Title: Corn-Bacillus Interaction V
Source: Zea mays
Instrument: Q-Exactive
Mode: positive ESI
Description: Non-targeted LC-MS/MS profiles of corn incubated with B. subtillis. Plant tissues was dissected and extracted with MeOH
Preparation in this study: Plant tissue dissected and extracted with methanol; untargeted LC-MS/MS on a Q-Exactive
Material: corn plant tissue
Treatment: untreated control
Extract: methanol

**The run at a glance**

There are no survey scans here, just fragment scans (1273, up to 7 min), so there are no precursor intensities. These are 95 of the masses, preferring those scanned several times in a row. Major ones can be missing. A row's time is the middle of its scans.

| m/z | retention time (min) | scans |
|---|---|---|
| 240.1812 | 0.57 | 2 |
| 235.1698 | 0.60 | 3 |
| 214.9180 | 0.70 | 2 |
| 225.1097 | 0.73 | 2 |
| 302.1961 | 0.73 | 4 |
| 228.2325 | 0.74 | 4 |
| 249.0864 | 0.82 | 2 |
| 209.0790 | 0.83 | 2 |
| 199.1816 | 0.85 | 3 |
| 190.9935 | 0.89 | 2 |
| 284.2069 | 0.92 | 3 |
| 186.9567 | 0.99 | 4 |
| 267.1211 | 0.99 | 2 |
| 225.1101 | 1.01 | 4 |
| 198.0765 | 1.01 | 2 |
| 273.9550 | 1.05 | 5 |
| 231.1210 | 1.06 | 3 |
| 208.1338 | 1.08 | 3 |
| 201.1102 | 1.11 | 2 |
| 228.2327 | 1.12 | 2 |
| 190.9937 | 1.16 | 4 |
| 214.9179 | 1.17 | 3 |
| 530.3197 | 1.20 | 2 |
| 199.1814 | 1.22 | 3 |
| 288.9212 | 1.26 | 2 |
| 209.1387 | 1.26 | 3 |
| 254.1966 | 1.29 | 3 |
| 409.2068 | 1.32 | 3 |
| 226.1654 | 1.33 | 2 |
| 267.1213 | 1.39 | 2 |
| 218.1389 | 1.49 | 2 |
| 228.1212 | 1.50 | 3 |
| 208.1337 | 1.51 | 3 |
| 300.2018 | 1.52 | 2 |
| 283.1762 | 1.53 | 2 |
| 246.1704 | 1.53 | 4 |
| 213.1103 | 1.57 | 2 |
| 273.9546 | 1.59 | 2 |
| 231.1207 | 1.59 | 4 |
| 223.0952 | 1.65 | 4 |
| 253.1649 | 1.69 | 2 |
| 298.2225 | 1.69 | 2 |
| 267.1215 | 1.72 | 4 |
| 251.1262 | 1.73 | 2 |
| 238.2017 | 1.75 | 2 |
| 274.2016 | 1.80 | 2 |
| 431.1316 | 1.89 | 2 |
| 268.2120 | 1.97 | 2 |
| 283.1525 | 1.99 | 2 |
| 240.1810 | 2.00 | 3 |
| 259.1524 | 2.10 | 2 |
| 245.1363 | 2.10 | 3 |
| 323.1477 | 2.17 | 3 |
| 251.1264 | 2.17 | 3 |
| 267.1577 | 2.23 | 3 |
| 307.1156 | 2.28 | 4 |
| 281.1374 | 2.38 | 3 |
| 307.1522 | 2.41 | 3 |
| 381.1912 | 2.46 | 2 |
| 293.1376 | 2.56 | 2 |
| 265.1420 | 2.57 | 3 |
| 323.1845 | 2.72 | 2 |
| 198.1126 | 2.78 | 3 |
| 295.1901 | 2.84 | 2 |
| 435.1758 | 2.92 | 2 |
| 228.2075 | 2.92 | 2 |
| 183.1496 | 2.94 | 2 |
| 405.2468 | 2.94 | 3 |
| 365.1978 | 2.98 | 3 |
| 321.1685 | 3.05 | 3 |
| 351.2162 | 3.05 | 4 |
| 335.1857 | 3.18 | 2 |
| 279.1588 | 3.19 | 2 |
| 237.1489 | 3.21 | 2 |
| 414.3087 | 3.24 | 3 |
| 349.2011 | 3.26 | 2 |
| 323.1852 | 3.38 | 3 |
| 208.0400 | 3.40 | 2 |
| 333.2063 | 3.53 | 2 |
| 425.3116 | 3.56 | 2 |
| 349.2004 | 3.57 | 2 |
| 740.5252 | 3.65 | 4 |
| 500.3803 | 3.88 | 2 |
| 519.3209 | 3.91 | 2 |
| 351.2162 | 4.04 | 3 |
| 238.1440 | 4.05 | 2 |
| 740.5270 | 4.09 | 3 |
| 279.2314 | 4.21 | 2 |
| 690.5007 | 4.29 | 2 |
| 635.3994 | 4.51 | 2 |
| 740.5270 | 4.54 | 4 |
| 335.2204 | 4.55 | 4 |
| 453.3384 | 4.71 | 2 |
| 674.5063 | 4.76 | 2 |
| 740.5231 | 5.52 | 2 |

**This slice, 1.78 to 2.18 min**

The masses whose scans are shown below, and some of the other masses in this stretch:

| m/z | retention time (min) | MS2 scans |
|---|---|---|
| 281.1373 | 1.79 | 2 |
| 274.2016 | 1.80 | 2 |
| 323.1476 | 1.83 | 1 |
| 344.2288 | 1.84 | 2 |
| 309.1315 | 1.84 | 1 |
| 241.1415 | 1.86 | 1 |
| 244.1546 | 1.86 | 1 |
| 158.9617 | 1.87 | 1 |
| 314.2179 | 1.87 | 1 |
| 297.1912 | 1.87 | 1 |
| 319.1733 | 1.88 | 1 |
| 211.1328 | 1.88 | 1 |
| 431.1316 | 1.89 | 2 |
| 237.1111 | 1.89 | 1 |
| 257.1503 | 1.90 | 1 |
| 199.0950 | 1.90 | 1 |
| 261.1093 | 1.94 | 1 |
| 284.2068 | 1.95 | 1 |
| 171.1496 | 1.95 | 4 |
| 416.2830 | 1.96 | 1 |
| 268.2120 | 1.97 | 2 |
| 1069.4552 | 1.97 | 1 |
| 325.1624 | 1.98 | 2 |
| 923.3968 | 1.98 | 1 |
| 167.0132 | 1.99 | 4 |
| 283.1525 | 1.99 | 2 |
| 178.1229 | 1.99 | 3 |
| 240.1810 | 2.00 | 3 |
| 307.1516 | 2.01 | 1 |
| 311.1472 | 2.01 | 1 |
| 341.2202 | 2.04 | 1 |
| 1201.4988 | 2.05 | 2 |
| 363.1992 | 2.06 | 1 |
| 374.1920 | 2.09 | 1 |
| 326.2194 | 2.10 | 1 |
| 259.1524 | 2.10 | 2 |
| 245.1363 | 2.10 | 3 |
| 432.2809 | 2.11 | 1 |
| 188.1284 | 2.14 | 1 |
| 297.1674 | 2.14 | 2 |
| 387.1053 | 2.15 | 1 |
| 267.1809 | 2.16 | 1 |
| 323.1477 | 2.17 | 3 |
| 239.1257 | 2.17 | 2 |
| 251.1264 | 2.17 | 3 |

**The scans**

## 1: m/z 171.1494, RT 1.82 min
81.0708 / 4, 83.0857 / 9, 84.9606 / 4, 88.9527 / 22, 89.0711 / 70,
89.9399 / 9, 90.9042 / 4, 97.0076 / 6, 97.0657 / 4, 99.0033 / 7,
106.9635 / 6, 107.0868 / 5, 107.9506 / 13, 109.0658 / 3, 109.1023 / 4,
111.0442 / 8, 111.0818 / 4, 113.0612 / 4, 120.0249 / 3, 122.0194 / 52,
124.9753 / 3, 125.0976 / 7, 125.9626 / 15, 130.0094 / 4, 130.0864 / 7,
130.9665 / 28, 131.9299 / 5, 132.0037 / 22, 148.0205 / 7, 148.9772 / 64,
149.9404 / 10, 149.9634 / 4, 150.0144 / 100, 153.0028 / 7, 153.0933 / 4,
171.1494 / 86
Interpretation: Ion formula probably C9H19N2O+. This spectrum alone may not be enough to confirm it. Some main peaks are unassigned, so the spectrum may be mixed.

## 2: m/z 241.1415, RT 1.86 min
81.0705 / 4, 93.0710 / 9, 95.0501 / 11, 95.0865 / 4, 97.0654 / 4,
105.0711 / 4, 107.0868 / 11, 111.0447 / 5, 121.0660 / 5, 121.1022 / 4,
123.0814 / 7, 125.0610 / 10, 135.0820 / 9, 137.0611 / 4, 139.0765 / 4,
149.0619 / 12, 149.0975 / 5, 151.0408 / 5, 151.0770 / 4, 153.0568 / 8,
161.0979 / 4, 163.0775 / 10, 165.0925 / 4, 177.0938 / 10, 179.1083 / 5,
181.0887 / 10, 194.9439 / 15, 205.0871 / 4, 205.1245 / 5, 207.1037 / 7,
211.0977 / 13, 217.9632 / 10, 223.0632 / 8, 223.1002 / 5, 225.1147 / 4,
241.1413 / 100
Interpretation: Ion formula probably C13H21O4+. Another ion of the same compound would help confirm this.

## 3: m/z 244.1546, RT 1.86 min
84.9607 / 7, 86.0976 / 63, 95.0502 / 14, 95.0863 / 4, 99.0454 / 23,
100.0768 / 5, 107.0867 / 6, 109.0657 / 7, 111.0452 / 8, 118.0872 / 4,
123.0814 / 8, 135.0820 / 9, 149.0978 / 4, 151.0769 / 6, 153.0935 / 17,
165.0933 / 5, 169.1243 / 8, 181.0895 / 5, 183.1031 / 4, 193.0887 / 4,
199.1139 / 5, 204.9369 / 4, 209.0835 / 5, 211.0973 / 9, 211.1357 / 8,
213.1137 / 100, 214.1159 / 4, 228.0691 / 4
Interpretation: Ion formula probably C12H22NO4+. Estimated probability 0.57.
Fragment ions:
86.0976: C5H12N+
95.0502: C6H7O+
95.0863: C7H11+
99.0454: C5H7O2+
100.0768: C5H10NO+
107.0867: C8H11+
109.0657: C7H9O+
111.0452: C6H7O2+
118.0872: C5H12NO2+
123.0814: C8H11O+
183.1031: C10H15O3+
213.1137: C11H17O4+

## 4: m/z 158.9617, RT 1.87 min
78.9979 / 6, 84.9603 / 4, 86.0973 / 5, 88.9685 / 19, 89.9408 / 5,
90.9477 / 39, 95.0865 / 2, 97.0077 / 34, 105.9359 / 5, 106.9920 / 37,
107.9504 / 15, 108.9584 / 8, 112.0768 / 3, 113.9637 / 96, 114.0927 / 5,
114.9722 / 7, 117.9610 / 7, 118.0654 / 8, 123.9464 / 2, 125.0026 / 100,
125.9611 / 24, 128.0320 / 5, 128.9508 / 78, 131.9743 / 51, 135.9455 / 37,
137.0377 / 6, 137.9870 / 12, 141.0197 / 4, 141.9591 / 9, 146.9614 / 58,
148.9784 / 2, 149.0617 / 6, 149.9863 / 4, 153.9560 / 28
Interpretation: Likely salt cluster ion. Estimated probability 0.80.

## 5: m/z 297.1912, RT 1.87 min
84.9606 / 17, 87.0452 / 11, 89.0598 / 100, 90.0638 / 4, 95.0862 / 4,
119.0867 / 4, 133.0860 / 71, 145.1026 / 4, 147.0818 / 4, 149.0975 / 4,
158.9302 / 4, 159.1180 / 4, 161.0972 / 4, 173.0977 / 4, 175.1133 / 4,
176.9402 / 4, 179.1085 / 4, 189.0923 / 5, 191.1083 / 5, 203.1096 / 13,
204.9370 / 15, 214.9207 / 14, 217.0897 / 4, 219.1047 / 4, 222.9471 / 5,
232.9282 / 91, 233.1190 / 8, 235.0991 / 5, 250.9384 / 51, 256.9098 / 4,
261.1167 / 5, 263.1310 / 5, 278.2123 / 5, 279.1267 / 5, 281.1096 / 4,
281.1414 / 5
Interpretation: C13H29O7+; most likely C13H28O7 as [M+H]+. No structure assigned.

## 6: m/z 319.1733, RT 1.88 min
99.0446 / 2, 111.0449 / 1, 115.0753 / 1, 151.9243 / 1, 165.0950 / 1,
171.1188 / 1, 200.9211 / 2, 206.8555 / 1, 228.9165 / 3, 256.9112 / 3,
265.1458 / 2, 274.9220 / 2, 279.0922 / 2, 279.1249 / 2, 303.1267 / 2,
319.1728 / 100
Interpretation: Elutes with scan 5, and the two masses fit one molecule, C13H28O7, as [M+H]+ there and [M+Na]+ here. The ion is then C13H28NaO7+.

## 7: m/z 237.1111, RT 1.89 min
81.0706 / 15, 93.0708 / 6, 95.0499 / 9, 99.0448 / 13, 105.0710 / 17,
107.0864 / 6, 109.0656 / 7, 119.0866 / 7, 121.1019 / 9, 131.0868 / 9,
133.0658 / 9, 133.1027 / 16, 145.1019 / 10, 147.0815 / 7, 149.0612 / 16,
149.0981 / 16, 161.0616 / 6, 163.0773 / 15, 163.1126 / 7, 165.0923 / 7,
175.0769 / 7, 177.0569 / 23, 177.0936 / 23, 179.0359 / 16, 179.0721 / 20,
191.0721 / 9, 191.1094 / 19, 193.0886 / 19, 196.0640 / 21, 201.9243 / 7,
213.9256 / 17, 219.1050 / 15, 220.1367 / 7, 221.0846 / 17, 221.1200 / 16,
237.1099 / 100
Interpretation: Ion formula probably C13H17O4+. This spectrum alone may not be enough to confirm it. Some main peaks are unassigned, so the spectrum may be mixed.

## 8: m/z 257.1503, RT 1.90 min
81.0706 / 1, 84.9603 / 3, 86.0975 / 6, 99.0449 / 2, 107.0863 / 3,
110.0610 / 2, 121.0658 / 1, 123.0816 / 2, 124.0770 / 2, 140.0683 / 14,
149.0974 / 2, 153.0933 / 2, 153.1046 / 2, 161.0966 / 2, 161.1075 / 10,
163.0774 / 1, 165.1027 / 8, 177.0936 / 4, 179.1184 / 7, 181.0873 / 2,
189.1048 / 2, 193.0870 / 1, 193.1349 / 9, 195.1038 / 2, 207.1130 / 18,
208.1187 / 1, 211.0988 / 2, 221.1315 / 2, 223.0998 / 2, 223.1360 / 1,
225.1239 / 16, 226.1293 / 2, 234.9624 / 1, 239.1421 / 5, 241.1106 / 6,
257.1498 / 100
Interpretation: Mass differences fit CH4O to 225.1239, CH2O2 + H2O to 193.1349. Low-mass fragments fit 124.0770 C7H10NO+, 123.0816 C8H11O+, 121.0658 C8H9O+, 110.0610 C6H8NO+, 107.0863 C8H11+, 99.0449 C5H7O2+, 86.0975 C5H12N+, 81.0706 C6H9+. Often a marker: 86.0975 (leucine or isoleucine immonium); isomers are possible.

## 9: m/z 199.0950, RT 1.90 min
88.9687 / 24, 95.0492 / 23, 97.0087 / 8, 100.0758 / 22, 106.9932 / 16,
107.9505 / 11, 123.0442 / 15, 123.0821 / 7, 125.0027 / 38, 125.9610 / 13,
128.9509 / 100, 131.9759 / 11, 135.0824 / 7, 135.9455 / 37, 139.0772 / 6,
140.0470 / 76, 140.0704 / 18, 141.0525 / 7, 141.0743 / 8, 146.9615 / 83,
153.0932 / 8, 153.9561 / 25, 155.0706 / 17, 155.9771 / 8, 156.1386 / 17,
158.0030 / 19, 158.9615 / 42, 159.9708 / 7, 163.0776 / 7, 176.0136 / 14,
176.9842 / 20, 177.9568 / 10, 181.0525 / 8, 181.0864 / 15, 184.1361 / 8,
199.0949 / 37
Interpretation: Ion formula probably C10H15O4+. This spectrum alone may not be enough to confirm it. Some main peaks are unassigned, so the spectrum may be mixed.

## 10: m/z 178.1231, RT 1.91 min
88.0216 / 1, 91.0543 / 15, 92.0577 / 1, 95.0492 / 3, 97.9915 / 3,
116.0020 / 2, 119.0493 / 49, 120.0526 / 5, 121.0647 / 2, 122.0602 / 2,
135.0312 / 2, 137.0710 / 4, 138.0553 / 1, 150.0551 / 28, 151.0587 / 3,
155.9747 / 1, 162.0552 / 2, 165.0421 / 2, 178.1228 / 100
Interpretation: Ion formula C11H16NO+; adduct and structure open. Estimated probability 0.96.
Fragment ions:
91.0543: C7H7+
95.0492: C6H7O+
119.0493: C8H7O+
122.0602: C7H8NO+
178.1228: C11H16NO+ precursor

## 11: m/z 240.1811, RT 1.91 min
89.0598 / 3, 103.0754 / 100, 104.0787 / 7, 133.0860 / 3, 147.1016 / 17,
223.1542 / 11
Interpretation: Best structure, with high confidence: Tetraglyme, COCCOCCOCCOCCOC (C10H22O5, [M+NH4]+). Estimated probability 0.97. Likely class: Organooxygen compounds.
Fragment ions:
103.0754: C5H11O2+
147.1016: C7H15O3+
223.1542: C10H23O5+
Candidates for C10H22O5 [M+NH4]+, with the chance of each:
Tetraglyme, COCCOCCOCCOCCOC, p=0.97
something else, p=0.03

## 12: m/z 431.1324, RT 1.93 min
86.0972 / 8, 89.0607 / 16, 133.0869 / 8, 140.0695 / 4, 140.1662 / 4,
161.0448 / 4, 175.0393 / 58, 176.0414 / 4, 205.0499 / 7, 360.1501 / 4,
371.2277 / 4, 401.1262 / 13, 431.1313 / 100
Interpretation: Low-mass fragments fit 89.0607 C4H9O2+, 86.0972 C5H12N+. Often a marker: 89.0607 (polyethylene glycol unit); isomers are possible.

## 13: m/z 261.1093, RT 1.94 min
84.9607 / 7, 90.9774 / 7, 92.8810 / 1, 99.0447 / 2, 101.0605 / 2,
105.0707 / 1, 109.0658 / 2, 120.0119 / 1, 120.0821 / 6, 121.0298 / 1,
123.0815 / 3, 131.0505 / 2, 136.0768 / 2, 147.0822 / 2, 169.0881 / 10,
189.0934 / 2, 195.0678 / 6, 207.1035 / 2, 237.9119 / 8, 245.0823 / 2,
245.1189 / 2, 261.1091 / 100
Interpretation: Elutes with scan 11, and the two masses fit one molecule, C10H22O5, as [M+NH4]+ there and [M+K]+ here. From this scan alone: Low-mass fragments fit 123.0815 C8H11O+, 109.0658 C7H9O+, 105.0707 C8H9+, 101.0605 C5H9O2+.

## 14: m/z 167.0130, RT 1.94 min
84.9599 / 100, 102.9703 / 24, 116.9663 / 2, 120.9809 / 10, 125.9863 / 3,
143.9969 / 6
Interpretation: Likely inorganic or metal-containing ion. Estimated probability 0.80.

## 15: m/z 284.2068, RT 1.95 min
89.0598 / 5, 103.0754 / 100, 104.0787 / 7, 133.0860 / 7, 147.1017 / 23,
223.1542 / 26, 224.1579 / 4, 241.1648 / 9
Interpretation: Tentatively 2,5,8,11,14,17-Hexaoxaoctadecane, COCCOCCOCCOCCOCCOC (C12H26O6, [M+NH4]+). Estimated probability 0.54.
Fragment ions:
89.0598: C4H9O2+
103.0754: C5H11O2+
133.0860: C6H13O3+
147.1017: C7H15O3+
223.1542: C10H23O5+
Candidates for C12H26O6 [M+NH4]+, with the chance of each:
2,5,8,11,14,17-Hexaoxaoctadecane, COCCOCCOCCOCCOCCOC, p=0.54
something else, p=0.46

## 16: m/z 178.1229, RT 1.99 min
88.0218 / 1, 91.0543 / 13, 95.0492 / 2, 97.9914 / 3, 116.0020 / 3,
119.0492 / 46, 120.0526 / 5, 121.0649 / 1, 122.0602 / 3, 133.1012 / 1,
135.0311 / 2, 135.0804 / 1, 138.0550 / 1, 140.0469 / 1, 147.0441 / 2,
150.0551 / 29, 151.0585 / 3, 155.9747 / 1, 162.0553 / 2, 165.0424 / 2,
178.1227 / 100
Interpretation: Ion formula C11H16NO+; adduct and structure open. Estimated probability 0.96.
Fragment ions:
91.0543: C7H7+
95.0492: C6H7O+
119.0492: C8H7O+
122.0602: C7H8NO+
178.1227: C11H16NO+ precursor

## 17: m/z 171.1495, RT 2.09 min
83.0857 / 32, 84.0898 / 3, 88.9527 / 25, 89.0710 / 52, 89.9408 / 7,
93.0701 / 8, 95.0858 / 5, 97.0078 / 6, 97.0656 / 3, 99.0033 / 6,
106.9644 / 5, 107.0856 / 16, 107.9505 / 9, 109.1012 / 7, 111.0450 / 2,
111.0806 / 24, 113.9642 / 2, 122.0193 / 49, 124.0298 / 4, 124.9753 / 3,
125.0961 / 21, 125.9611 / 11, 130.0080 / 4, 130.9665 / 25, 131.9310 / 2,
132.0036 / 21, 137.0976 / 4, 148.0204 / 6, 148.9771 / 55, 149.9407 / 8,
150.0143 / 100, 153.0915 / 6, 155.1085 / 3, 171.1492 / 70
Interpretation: Ion formula probably C9H19N2O+. This spectrum alone may not be enough to confirm it. Some main peaks are unassigned, so the spectrum may be mixed.

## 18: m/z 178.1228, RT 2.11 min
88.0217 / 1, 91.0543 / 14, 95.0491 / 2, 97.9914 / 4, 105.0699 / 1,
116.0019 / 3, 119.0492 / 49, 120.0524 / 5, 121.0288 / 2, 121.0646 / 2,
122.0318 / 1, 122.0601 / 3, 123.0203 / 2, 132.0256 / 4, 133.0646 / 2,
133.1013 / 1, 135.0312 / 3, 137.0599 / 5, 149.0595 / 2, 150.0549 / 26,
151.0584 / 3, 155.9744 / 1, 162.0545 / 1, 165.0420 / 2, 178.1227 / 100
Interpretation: Ion formula C11H16NO+; adduct and structure open. Estimated probability 0.96.
Fragment ions:
91.0543: C7H7+
95.0491: C6H7O+
119.0492: C8H7O+
122.0601: C7H8NO+
133.0646: C9H9O+
178.1227: C11H16NO+ precursor

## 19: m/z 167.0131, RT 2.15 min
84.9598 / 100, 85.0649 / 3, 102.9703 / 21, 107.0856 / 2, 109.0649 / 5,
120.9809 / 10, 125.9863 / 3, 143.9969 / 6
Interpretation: Likely inorganic or metal-containing ion. Estimated probability 0.80.

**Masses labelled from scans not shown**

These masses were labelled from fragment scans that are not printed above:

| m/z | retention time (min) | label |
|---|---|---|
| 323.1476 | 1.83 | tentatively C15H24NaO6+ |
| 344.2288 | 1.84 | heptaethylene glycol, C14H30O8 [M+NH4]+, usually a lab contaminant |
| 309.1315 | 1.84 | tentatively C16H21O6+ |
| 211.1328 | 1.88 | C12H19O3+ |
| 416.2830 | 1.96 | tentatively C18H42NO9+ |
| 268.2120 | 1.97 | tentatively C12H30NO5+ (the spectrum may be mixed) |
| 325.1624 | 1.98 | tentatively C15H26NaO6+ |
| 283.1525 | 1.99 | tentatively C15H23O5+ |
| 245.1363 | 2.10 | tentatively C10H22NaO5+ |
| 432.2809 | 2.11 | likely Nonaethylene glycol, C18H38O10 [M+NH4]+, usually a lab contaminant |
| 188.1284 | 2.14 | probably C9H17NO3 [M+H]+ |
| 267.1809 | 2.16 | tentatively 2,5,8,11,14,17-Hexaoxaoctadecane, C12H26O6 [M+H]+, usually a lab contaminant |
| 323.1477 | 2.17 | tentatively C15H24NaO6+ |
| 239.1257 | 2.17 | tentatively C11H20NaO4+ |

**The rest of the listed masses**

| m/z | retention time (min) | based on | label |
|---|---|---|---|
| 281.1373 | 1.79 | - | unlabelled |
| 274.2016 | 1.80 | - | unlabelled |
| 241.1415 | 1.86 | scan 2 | tentatively C13H21O4+ |
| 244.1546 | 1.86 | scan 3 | tentatively C12H22NO4+ |
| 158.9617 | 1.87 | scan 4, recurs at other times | probably a salt cluster ion (perhaps background, or a peak's tail) |
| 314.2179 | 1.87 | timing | probably [M+NH4]+ of the molecule that gives 297.1912 (C13H28O7) |
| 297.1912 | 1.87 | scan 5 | probably C13H28O7 [M+H]+ |
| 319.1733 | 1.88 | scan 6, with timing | probably [M+Na]+ of the molecule that gives 297.1912 (C13H28O7) |
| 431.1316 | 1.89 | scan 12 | unlabelled |
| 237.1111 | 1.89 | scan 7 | tentatively C13H17O4+ (the spectrum may be mixed) |
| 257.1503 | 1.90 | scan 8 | unlabelled |
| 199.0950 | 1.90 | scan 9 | tentatively C10H15O4+ (the spectrum may be mixed) |
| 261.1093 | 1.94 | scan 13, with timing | probably [M+K]+ of the molecule that gives 240.1810 (Tetraglyme), usually a lab contaminant |
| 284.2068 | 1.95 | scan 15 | tentatively 2,5,8,11,14,17-Hexaoxaoctadecane, C12H26O6 [M+NH4]+, usually a lab contaminant |
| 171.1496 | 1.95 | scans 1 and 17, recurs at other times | tentatively C9H19N2O+ (the spectrum may be mixed) (perhaps background, or a peak's tail) |
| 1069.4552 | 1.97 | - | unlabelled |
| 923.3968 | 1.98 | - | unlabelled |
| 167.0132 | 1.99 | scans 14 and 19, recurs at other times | probably an inorganic or metal-containing ion (perhaps background, or a peak's tail) |
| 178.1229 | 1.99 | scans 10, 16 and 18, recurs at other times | C11H16NO+ (perhaps background, or a peak's tail) |
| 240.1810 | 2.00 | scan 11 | Tetraglyme, C10H22O5 [M+NH4]+, usually a lab contaminant |
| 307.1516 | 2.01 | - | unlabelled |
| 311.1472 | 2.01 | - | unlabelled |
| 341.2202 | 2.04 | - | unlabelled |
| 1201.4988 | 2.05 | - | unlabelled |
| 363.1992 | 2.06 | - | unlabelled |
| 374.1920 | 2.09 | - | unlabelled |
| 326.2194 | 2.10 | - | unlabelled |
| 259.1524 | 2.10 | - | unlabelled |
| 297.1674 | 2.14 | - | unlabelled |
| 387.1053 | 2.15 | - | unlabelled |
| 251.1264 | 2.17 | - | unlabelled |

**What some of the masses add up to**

- At 1.87 min, 3 masses probably come from one molecule, C13H28O7: 297.1912 [M+H]+, 319.1733 [M+Na]+ and 314.2179 [M+NH4]+.
- At 2.00 min, 2 masses probably come from one molecule, Tetraglyme (C10H22O5), usually a lab contaminant: 240.1810 [M+NH4]+ and 261.1093 [M+K]+.